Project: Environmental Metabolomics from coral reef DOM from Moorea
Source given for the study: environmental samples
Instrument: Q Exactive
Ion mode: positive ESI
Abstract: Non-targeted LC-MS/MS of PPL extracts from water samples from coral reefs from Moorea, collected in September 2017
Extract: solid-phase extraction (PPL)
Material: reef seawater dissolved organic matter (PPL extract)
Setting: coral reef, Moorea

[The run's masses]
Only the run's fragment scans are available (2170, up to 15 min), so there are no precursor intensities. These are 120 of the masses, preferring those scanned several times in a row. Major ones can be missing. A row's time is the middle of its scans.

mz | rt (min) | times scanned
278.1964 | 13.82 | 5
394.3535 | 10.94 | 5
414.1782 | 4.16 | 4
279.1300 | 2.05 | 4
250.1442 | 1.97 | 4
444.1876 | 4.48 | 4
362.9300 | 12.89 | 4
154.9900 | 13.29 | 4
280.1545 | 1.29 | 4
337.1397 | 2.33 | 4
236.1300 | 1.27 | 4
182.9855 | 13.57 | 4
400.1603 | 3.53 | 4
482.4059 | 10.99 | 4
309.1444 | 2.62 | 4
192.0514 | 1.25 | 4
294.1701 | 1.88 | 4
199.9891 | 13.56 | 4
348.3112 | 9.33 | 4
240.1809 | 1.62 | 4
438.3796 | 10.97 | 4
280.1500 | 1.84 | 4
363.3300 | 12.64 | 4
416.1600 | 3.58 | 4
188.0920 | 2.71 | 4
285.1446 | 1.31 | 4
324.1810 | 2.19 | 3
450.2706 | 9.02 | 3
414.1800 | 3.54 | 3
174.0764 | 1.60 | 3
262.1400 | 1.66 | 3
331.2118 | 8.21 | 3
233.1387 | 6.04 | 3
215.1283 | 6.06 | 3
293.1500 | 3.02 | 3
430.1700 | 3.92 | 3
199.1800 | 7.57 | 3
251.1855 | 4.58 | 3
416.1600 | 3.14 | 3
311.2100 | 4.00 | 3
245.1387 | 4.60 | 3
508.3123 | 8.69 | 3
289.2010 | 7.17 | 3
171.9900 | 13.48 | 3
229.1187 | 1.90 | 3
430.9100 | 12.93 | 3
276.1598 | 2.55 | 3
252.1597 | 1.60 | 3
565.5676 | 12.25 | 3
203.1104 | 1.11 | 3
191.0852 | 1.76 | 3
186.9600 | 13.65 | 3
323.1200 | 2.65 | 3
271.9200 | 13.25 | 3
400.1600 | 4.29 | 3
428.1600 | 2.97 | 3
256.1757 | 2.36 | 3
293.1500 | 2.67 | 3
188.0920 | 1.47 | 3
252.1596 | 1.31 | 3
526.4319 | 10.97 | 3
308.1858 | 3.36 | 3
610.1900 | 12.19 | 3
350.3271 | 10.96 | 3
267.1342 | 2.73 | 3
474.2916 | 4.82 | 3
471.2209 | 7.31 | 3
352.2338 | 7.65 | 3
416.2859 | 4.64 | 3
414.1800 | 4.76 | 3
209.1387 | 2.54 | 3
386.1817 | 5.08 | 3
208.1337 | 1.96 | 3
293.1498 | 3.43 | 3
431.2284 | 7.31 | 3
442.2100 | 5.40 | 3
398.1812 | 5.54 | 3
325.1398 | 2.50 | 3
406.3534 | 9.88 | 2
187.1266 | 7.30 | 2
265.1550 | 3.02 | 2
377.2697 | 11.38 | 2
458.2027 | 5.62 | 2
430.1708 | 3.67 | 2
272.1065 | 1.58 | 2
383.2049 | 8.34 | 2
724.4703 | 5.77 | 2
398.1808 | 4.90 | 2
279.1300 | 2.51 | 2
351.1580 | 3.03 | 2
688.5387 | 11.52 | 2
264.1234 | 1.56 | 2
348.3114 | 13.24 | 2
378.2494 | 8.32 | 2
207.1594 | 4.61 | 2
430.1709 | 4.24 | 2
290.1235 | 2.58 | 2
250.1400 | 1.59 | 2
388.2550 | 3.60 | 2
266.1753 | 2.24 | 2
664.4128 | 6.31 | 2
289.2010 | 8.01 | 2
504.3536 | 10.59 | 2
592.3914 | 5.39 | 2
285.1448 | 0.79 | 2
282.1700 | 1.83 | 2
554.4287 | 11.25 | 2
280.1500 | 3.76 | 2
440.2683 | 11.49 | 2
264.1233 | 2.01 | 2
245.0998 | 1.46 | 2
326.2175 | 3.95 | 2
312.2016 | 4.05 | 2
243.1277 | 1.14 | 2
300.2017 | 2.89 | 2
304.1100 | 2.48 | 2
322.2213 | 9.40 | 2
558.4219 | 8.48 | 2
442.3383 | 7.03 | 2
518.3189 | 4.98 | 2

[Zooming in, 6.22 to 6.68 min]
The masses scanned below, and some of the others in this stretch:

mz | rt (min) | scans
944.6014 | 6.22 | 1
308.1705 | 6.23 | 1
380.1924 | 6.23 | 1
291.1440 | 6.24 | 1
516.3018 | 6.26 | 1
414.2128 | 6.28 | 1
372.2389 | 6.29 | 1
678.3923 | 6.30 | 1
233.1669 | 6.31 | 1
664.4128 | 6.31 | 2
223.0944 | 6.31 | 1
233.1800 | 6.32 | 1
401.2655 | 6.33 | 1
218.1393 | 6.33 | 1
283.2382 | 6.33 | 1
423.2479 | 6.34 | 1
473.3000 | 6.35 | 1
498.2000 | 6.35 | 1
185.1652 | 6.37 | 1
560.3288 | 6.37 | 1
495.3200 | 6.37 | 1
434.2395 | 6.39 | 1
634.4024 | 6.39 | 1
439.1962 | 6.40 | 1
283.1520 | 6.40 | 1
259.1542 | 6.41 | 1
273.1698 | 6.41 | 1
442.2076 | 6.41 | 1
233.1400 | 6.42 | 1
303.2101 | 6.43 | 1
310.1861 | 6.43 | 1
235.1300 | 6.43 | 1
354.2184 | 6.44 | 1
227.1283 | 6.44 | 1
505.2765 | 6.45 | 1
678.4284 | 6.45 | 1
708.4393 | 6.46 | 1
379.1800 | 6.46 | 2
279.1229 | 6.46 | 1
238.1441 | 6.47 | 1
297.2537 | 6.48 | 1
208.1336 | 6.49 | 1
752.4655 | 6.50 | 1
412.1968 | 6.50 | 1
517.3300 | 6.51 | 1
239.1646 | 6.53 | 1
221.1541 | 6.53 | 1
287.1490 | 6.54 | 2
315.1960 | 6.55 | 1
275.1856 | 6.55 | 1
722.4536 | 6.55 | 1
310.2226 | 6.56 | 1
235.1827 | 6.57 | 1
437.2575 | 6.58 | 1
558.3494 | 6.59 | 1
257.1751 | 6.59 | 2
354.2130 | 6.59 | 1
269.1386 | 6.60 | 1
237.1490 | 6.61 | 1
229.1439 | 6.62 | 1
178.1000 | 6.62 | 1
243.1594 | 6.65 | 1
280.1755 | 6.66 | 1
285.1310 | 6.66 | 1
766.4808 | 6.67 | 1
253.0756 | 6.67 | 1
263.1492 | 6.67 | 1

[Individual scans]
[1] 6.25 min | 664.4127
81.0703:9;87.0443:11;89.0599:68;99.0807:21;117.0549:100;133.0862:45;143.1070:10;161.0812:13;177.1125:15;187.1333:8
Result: C29H62NO15+; most likely C29H58O15 as [M+NH4]+. No structure assigned.
Peaks:
  187.1333 = C10H19O3+
  177.1125 = C8H17O4+
  161.0812 = C7H13O4+
  143.1070 = C8H15O2+
  133.0862 = C6H13O3+
  117.0549 = C5H9O3+
  99.0807 = C6H11O+
  89.0599 = C4H9O2+
  87.0443 = C4H7O2+
  81.0703 = C6H9+

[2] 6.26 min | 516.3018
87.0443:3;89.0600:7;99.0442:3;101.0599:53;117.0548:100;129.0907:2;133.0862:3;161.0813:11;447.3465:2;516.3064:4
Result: C22H46NO12+; most likely C22H42O12 as [M+NH4]+. No structure assigned. Class: Carboxylic acids and derivatives.
Peaks:
  516.3064 = precursor
  161.0813 = C7H13O4+
  117.0548 = C5H9O3+
  101.0599 = C5H9O2+
  89.0600 = C4H9O2+
Possible structures for C22H42O12 [M+NH4]+ (probability):
  CCOC(=O)CCOCCOCCOCCOCCOCCOCCOCCOCC(=O)OC: 6%
  COC(=O)COCCOCCOCCOCCOCCOCCOCCOCCOCC(C)=O (in silico): 5%
  COC(=O)CCCOCCOCCOCCOCCOCCOCCOCCOCC(=O)OC (in silico): 3%
  none of these: 86%

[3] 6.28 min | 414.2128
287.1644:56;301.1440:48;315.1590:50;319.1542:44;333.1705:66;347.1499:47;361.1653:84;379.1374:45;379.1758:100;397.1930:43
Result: C20H32NO8+; most likely C20H28O8 as [M+NH4]+. No structure assigned.
Peaks:
  379.1758 = C20H27O7+
  361.1653 = C20H25O6+
  347.1499 = C19H23O6+
  333.1705 = C19H25O5+
  319.1542 = C18H23O5+
  315.1590 = C19H23O4+
  301.1440 = C18H21O4+
  287.1644 = C18H23O3+

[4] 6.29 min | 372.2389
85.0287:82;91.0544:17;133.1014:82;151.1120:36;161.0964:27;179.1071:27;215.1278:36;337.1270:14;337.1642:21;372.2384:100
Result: Lipid: CAR 12:2;O2 (C19H33NO6, [M+H]+). Only the carbons, unsaturation and extra oxygens of the chain are known.
Peaks:
  372.2384 = precursor
  215.1278 = C11H19O4+
  179.1071 = C11H15O2+
  161.0964 = C11H13O+
  151.1120 = C10H15O+
  133.1014 = C10H13+
  91.0544 = C7H7+
  85.0287 = C4H5O2+

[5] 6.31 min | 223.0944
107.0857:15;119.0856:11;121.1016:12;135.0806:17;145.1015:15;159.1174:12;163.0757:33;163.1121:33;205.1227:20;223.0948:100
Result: C10H16NaO4+; most likely C10H16O4 as [M+Na]+. No structure assigned.
Peaks:
  223.0948 = precursor
  163.0757 = C10H11O2+
  135.0806 = C9H11O+
  121.1016 = C9H13+
  119.0856 = C9H11+
  107.0857 = C8H11+

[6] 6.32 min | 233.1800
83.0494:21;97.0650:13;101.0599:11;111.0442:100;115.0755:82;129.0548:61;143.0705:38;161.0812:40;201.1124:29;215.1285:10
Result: No confident formula. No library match.

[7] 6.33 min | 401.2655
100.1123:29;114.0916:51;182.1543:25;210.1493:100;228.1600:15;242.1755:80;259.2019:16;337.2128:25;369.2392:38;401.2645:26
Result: C20H37N2O6+; most likely C20H36N2O6 as [M+H]+. No structure assigned. Class: Fatty Acyls.
Peaks:
  401.2645 = precursor
  369.2392 = C19H33N2O5+
  337.2128 = C18H29N2O4+
  259.2019 = C13H27N2O3+
  242.1755 = C13H24NO3+
  228.1600 = C12H22NO3+
  210.1493 = C12H20NO2+
  182.1543 = C11H20NO+
  114.0916 = C6H12NO+
  100.1123 = C6H14N+
Possible structures for C20H36N2O6 [M+H]+ (probability):
  COC(=O)CCCCC(=O)NCCCCCCNC(=O)CCCCC(=O)OC: 24%
  O=C(O)CCCCCC(=O)NCCCCCCNC(=O)CCCCCC(=O)O: 3%
  none of these: 73%

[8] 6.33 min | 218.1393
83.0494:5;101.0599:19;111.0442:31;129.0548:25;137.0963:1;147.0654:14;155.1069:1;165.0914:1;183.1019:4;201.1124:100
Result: Appears at about the same time as scan 5, and the two masses fit one molecule, C10H16O4, as [M+Na]+ there and [M+NH4]+ here. So this ion is probably C10H20NO4+.
Peaks:
  201.1124 = C10H17O4+
  183.1019 = C10H15O3+
  147.0654 = C6H11O4+
  129.0548 = C6H9O3+
  111.0442 = C6H7O2+
  101.0599 = C5H9O2+
  83.0494 = C5H7O+

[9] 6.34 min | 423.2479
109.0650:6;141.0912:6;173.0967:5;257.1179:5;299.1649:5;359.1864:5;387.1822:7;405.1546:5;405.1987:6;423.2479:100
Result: Elutes with scan 7, and the two masses fit one molecule, C20H36N2O6, as [M+H]+ there and [M+Na]+ here. So this ion is probably C20H36N2NaO6+.
Peaks:
  423.2479 = precursor
  299.1649 = C19H23O3+
  173.0967 = C12H13O+
  141.0912 = C8H13O2+
  109.0650 = C7H9O+

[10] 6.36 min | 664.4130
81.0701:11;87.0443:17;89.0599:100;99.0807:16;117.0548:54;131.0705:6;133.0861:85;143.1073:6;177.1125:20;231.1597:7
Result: C29H62NO15+; most likely C29H58O15 as [M+NH4]+. No structure assigned.
Peaks:
  231.1597 = C12H23O4+
  177.1125 = C8H17O4+
  143.1073 = C8H15O2+
  133.0861 = C6H13O3+
  131.0705 = C6H11O3+
  117.0548 = C5H9O3+
  99.0807 = C6H11O+
  89.0599 = C4H9O2+
  87.0443 = C4H7O2+
  81.0701 = C6H9+

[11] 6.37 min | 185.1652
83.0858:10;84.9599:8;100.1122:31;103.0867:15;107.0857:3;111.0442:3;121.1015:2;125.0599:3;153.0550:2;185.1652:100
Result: Ion formula C10H21N2O+; adduct and structure open.
Peaks:
  185.1652 = precursor
  121.1015 = C9H13+
  107.0857 = C8H11+
  103.0867 = C4H11N2O+
  100.1122 = C6H14N+
  83.0858 = C6H11+

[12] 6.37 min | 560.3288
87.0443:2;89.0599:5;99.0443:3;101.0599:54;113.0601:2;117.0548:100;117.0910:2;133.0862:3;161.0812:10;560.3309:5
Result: C24H50NO13+; most likely C24H46O13 as [M+NH4]+. No structure assigned. Class: Carboxylic acids and derivatives.
Peaks:
  560.3309 = precursor
  161.0812 = C7H13O4+
  117.0548 = C5H9O3+
  101.0599 = C5H9O2+
  89.0599 = C4H9O2+
Possible structures for C24H46O13 [M+NH4]+ (probability):
  CCOC(=O)CCOCCOCCOCCOCCOCCOCCOCCOCCOCC(=O)OC: 10%
  COC(=O)CCCOCCOCCOCCOCCOCCOCCOCCOCCOCC(=O)OC (in silico): 4%
  COC(=O)COCCOCCOCCOCCOCCOCCOCCOCCOCCOCC(C)=O (in silico): 3%
  none of these: 83%

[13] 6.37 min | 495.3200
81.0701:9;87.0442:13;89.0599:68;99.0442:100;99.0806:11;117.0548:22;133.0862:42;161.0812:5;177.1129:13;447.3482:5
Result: Fragments with one fitting formula: 161.0812 C7H13O4+, 133.0862 C6H13O3+, 117.0548 C5H9O3+, 99.0806 C6H11O+, 99.0442 C5H7O2+, 89.0599 C4H9O2+, 87.0442 C4H7O2+, 81.0701 C6H9+. Commonly read as 133.0862 (polyethylene glycol unit), 89.0599 (polyethylene glycol unit), though other structures fit. Ranked ion formulas (unconfirmed): C23H48N2O7P+, score 0.10. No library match.

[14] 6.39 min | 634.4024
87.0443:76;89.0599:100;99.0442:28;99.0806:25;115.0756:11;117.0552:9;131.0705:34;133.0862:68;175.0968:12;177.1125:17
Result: C28H60NO14+; most likely C28H56O14 as [M+NH4]+. No structure assigned.
Peaks:
  177.1125 = C8H17O4+
  175.0968 = C8H15O4+
  133.0862 = C6H13O3+
  131.0705 = C6H11O3+
  117.0552 = C5H9O3+
  115.0756 = C6H11O2+
  99.0806 = C6H11O+
  99.0442 = C5H7O2+
  89.0599 = C4H9O2+
  87.0443 = C4H7O2+

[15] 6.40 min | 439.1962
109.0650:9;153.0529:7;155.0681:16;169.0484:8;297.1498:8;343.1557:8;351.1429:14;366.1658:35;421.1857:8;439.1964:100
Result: Ion formula probably C22H31O9+. Another ion of the same compound would help confirm this.
Peaks:
  439.1964 = precursor
  421.1857 = C22H29O8+
  343.1557 = C20H23O5+
  297.1498 = C19H21O3+
  109.0650 = C7H9O+

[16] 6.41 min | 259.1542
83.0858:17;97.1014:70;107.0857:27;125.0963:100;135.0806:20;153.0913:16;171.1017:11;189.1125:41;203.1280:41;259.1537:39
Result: Ion formula C13H23O5+; adduct and structure open.
Peaks:
  259.1537 = precursor
  203.1280 = C10H19O4+
  189.1125 = C9H17O4+
  171.1017 = C9H15O3+
  153.0913 = C9H13O2+
  135.0806 = C9H11O+
  125.0963 = C8H13O+
  107.0857 = C8H11+
  97.1014 = C7H13+
  83.0858 = C6H11+

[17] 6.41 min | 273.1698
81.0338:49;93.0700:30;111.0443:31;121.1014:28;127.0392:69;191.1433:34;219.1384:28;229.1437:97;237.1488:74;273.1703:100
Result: Ion formula C14H25O5+; adduct and structure open.
Peaks:
  273.1703 = precursor
  237.1488 = C14H21O3+
  229.1437 = C12H21O4+
  219.1384 = C14H19O2+
  191.1433 = C13H19O+
  127.0392 = C6H7O3+
  121.1014 = C9H13+
  111.0443 = C6H7O2+
  93.0700 = C7H9+
  81.0338 = C5H5O+

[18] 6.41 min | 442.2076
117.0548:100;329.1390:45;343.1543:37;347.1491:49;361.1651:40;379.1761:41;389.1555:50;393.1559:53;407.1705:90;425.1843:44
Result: Ion formula C21H32NO9+; adduct and structure open.
Peaks:
  407.1705 = C21H27O8+
  393.1559 = C20H25O8+
  379.1761 = C20H27O7+
  361.1651 = C20H25O6+
  347.1491 = C19H23O6+
  343.1543 = C20H23O5+
  329.1390 = C19H21O5+
  117.0548 = C5H9O3+

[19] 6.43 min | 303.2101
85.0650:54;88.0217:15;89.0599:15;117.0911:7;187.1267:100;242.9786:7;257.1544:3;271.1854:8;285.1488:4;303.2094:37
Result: Fragments with one fitting formula: 117.0911 C6H13O2+, 89.0599 C4H9O2+, 85.0650 C5H9O+. No confident formula. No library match.

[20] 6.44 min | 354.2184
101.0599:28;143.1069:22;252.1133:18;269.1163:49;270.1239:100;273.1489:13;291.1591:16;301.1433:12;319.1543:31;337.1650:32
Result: Fragments with one fitting formula: 143.1069 C8H15O2+, 101.0599 C5H9O2+. No confident formula. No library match.

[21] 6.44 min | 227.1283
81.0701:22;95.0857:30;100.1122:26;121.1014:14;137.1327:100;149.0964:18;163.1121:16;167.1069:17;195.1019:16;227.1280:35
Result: Ion formula C12H19O4+; adduct and structure open.
Peaks:
  227.1280 = precursor
  195.1019 = C11H15O3+
  167.1069 = C10H15O2+
  163.1121 = C11H15O+
  149.0964 = C10H13O+
  137.1327 = C10H17+
  121.1014 = C9H13+
  95.0857 = C7H11+
  81.0701 = C6H9+

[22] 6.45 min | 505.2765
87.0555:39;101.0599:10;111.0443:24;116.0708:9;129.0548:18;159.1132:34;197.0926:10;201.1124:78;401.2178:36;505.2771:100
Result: Ranked ion formulas (unconfirmed): C23H41N2O10+, score 0.75. Assuming C23H41N2O10+: fragment formulas: 401.2178 C20H33O8+, 201.1124 C10H17O4+, 197.0926 C9H13N2O3+, 159.1132 C7H15N2O2+, 129.0548 C6H9O3+, 116.0708 C5H10NO2+, 111.0443 C6H7O2+, 101.0599 C5H9O2+, 87.0555 C3H7N2O+. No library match.

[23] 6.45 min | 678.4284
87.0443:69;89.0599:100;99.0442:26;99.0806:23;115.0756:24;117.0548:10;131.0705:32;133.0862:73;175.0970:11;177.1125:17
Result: C30H64NO15+; most likely C30H60O15 as [M+NH4]+. No structure assigned.
Peaks:
  177.1125 = C8H17O4+
  175.0970 = C8H15O4+
  133.0862 = C6H13O3+
  131.0705 = C6H11O3+
  117.0548 = C5H9O3+
  115.0756 = C6H11O2+
  99.0806 = C6H11O+
  99.0442 = C5H7O2+
  89.0599 = C4H9O2+
  87.0443 = C4H7O2+

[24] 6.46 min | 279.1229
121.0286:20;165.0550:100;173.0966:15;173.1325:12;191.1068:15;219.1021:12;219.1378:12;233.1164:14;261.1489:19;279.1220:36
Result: Ion formula C15H19O5+; adduct and structure open.
Peaks:
  279.1220 = precursor
  219.1021 = C13H15O3+
  191.1068 = C12H15O2+
  173.1325 = C13H17+
  173.0966 = C12H13O+
  165.0550 = C9H9O3+
  121.0286 = C7H5O2+

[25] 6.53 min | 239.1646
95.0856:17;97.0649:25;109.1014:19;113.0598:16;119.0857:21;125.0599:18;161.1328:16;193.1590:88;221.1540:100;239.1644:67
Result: Ion formula C14H23O3+; adduct and structure open.
Peaks:
  239.1644 = precursor
  221.1540 = C14H21O2+
  193.1590 = C13H21O+
  161.1328 = C12H17+
  125.0599 = C7H9O2+
  119.0857 = C9H11+
  113.0598 = C6H9O2+
  109.1014 = C8H13+
  97.0649 = C6H9O+
  95.0856 = C7H11+

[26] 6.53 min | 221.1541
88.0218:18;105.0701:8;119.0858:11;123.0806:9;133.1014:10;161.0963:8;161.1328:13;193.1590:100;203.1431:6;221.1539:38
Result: Ion formula C14H21O2+; adduct and structure open.
Peaks:
  221.1539 = precursor
  203.1431 = C14H19O+
  193.1590 = C13H21O+
  161.1328 = C12H17+
  161.0963 = C11H13O+
  133.1014 = C10H13+
  123.0806 = C8H11O+
  119.0858 = C9H11+
  105.0701 = C8H9+

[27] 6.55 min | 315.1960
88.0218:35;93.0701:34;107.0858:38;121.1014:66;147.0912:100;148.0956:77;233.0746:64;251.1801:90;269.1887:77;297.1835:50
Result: Ion formula C20H27O3+; adduct and structure open.
Peaks:
  251.1801 = C19H23+
  121.1014 = C9H13+
  107.0858 = C8H11+
  93.0701 = C7H9+

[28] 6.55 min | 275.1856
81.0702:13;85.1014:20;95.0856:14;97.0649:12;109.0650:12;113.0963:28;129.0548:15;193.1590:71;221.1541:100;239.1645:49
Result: C14H27O5+; most likely C14H26O5 as [M+H]+. No structure assigned.
Peaks:
  239.1645 = C14H23O3+
  221.1541 = C14H21O2+
  193.1590 = C13H21O+
  129.0548 = C6H9O3+
  113.0963 = C7H13O+
  109.0650 = C7H9O+
  97.0649 = C6H9O+
  95.0856 = C7H11+
  85.1014 = C6H13+
  81.0702 = C6H9+

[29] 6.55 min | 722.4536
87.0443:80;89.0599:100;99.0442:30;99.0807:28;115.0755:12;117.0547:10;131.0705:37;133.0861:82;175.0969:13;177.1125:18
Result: C32H68NO16+; most likely C32H64O16 as [M+NH4]+. No structure assigned.
Peaks:
  177.1125 = C8H17O4+
  175.0969 = C8H15O4+
  133.0861 = C6H13O3+
  131.0705 = C6H11O3+
  117.0547 = C5H9O3+
  115.0755 = C6H11O2+
  99.0807 = C6H11O+
  99.0442 = C5H7O2+
  89.0599 = C4H9O2+
  87.0443 = C4H7O2+

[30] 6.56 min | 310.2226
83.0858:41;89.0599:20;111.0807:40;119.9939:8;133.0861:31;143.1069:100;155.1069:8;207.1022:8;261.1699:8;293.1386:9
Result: C14H32NO6+; most likely C14H28O6 as [M+NH4]+. No structure assigned.
Peaks:
  261.1699 = C13H25O5+
  155.1069 = C9H15O2+
  143.1069 = C8H15O2+
  133.0861 = C6H13O3+
  111.0807 = C7H11O+
  89.0599 = C4H9O2+
  83.0858 = C6H11+

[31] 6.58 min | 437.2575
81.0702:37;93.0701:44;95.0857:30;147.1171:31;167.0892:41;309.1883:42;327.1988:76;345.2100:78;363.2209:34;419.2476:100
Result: Ion formula probably C21H41O7S+.
Peaks:
  419.2476 = C21H39O6S+
  363.2209 = C18H35O5S+
  345.2100 = C18H33O4S+
  327.1988 = C18H31O3S+
  309.1883 = C18H29O2S+
  167.0892 = C10H15S+
  147.1171 = C11H15+
  95.0857 = C7H11+
  93.0701 = C7H9+
  81.0702 = C6H9+

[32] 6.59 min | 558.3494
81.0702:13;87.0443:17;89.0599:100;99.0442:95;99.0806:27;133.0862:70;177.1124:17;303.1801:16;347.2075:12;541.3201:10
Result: C25H52NO12+; most likely C25H48O12 as [M+NH4]+. No structure assigned.
Peaks:
  303.1801 = C15H27O6+
  177.1124 = C8H17O4+
  133.0862 = C6H13O3+
  99.0806 = C6H11O+
  99.0442 = C5H7O2+
  89.0599 = C4H9O2+
  87.0443 = C4H7O2+
  81.0702 = C6H9+

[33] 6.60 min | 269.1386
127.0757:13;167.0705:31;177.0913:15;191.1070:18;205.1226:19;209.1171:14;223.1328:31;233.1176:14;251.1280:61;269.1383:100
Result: Ion formula C14H21O5+; adduct and structure open.
Peaks:
  269.1383 = precursor
  251.1280 = C14H19O4+
  233.1176 = C14H17O3+
  223.1328 = C13H19O3+
  209.1171 = C12H17O3+
  205.1226 = C13H17O2+
  191.1070 = C12H15O2+
  177.0913 = C11H13O2+
  167.0705 = C9H11O3+
  127.0757 = C7H11O2+

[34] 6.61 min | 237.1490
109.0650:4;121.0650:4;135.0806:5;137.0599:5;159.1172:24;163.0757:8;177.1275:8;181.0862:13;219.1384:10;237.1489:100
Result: C14H21O3+; most likely C14H20O3 as [M+H]+. No structure assigned.
Peaks:
  237.1489 = precursor
  219.1384 = C14H19O2+
  181.0862 = C10H13O3+
  177.1275 = C12H17O+
  163.0757 = C10H11O2+
  159.1172 = C12H15+
  137.0599 = C8H9O2+
  135.0806 = C9H11O+
  121.0650 = C8H9O+
  109.0650 = C7H9O+

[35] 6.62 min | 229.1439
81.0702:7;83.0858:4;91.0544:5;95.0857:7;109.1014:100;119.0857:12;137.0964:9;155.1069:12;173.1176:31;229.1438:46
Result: C12H21O4+; most likely C12H20O4 as [M+H]+. No structure assigned.
Peaks:
  229.1438 = precursor
  173.1176 = C9H17O3+
  155.1069 = C9H15O2+
  137.0964 = C9H13O+
  119.0857 = C9H11+
  109.1014 = C8H13+
  95.0857 = C7H11+
  91.0544 = C7H7+
  83.0858 = C6H11+
  81.0702 = C6H9+

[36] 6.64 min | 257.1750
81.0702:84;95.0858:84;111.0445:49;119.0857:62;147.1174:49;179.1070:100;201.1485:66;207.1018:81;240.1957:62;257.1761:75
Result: Comes out with scan 28, and together they fit one molecule, C14H26O5, as [M+H]+ there and [M+H-H2O]+ here. That would make the ion C14H25O4+.
Peaks:
  257.1761 = precursor
  201.1485 = C11H21O3+
  179.1070 = C11H15O2+
  147.1174 = C11H15+
  119.0857 = C9H11+
  111.0445 = C6H7O2+
  95.0858 = C7H11+
  81.0702 = C6H9+

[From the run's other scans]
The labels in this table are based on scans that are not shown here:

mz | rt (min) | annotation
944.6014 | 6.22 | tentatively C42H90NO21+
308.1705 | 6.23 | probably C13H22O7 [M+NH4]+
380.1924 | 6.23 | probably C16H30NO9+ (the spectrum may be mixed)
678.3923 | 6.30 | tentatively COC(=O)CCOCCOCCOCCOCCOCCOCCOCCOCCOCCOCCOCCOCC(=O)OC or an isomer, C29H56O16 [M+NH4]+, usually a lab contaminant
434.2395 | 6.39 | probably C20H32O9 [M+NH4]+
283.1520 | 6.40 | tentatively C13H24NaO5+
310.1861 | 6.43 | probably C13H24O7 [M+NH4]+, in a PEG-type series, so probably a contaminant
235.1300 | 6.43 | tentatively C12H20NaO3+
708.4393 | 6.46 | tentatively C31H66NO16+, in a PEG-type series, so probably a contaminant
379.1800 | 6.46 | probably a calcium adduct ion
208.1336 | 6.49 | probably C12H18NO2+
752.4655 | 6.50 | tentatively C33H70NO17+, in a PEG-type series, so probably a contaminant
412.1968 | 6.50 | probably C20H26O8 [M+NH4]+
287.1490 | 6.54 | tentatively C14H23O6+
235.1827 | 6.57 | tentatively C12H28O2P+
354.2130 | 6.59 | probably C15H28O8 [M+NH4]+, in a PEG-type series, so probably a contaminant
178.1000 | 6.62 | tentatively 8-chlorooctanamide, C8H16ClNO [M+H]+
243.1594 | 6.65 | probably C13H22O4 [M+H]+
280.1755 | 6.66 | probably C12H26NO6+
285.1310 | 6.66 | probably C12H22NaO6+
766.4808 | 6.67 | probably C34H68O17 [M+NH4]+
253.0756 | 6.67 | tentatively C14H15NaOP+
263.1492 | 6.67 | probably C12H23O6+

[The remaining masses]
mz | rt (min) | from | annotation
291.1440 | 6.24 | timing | probably [M+H]+ of the molecule that gives 308.1705 (C13H22O7)
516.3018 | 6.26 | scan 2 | probably C22H42O12 [M+NH4]+
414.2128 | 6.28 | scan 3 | probably C20H28O8 [M+NH4]+
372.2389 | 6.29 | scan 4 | CAR 12:2;O2, C19H33NO6 [M+H]+
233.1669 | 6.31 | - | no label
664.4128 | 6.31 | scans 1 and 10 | probably C29H58O15 [M+NH4]+, in a PEG-type series, so probably a contaminant
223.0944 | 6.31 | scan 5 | probably C10H16O4 [M+Na]+
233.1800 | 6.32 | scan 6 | no label
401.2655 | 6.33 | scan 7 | probably C20H36N2O6 [M+H]+
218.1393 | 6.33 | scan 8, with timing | probably [M+NH4]+ of the molecule that gives 223.0944 (C10H16O4)
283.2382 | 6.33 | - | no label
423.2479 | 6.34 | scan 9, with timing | probably [M+Na]+ of the molecule that gives 401.2655 (C20H36N2O6)
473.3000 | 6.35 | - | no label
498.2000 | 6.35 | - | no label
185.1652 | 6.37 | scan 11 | C10H21N2O+
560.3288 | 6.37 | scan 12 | probably C24H46O13 [M+NH4]+
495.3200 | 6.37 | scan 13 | no label
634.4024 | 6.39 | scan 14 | probably C28H56O14 [M+NH4]+
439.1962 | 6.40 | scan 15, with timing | tentatively C22H31O9+, though it may just be [M+Na]+ of the molecule that gives 434.2395 (C20H32O9)
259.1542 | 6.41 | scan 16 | C13H23O5+
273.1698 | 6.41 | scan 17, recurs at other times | C14H25O5+ (perhaps background, or a peak's tail)
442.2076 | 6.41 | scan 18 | C21H32NO9+
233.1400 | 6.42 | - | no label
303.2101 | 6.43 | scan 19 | no label
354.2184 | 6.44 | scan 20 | no label
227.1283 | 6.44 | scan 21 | C12H19O4+
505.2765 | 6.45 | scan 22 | no label
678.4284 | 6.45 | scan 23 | probably C30H60O15 [M+NH4]+
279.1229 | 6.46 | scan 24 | C15H19O5+
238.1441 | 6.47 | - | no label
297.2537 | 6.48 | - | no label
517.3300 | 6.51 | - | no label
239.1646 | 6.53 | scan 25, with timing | probably [M+H-2H2O]+ of the molecule that gives 275.1856 (C14H26O5)
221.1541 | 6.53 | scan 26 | C14H21O2+
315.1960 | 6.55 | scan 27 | C20H27O3+
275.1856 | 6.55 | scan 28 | probably C14H26O5 [M+H]+
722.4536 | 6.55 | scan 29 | probably C32H64O16 [M+NH4]+
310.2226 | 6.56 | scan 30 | probably C14H28O6 [M+NH4]+
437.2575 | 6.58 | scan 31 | tentatively C21H41O7S+
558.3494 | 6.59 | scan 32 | probably C25H48O12 [M+NH4]+
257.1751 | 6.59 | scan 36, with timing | probably [M+H-H2O]+ of the molecule that gives 275.1856 (C14H26O5)
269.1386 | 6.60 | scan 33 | C14H21O5+
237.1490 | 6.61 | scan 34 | probably C14H20O3 [M+H]+
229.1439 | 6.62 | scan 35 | probably C12H20O4 [M+H]+

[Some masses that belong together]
- At 6.23 min, 2 masses probably come from one molecule, C13H22O7: 308.1705 [M+NH4]+ and 291.1440 [M+H]+.
- At 6.31 min, 2 masses probably come from one molecule, C10H16O4: 223.0944 [M+Na]+ and 218.1393 [M+NH4]+.
- At 6.33 min, 2 masses probably come from one molecule, C20H36N2O6: 401.2655 [M+H]+ and 423.2479 [M+Na]+.
- At 6.55 min, 3 masses probably come from one molecule, C14H26O5: 275.1856 [M+H]+, 257.1751 [M+H-H2O]+ and 239.1646 [M+H-2H2O]+.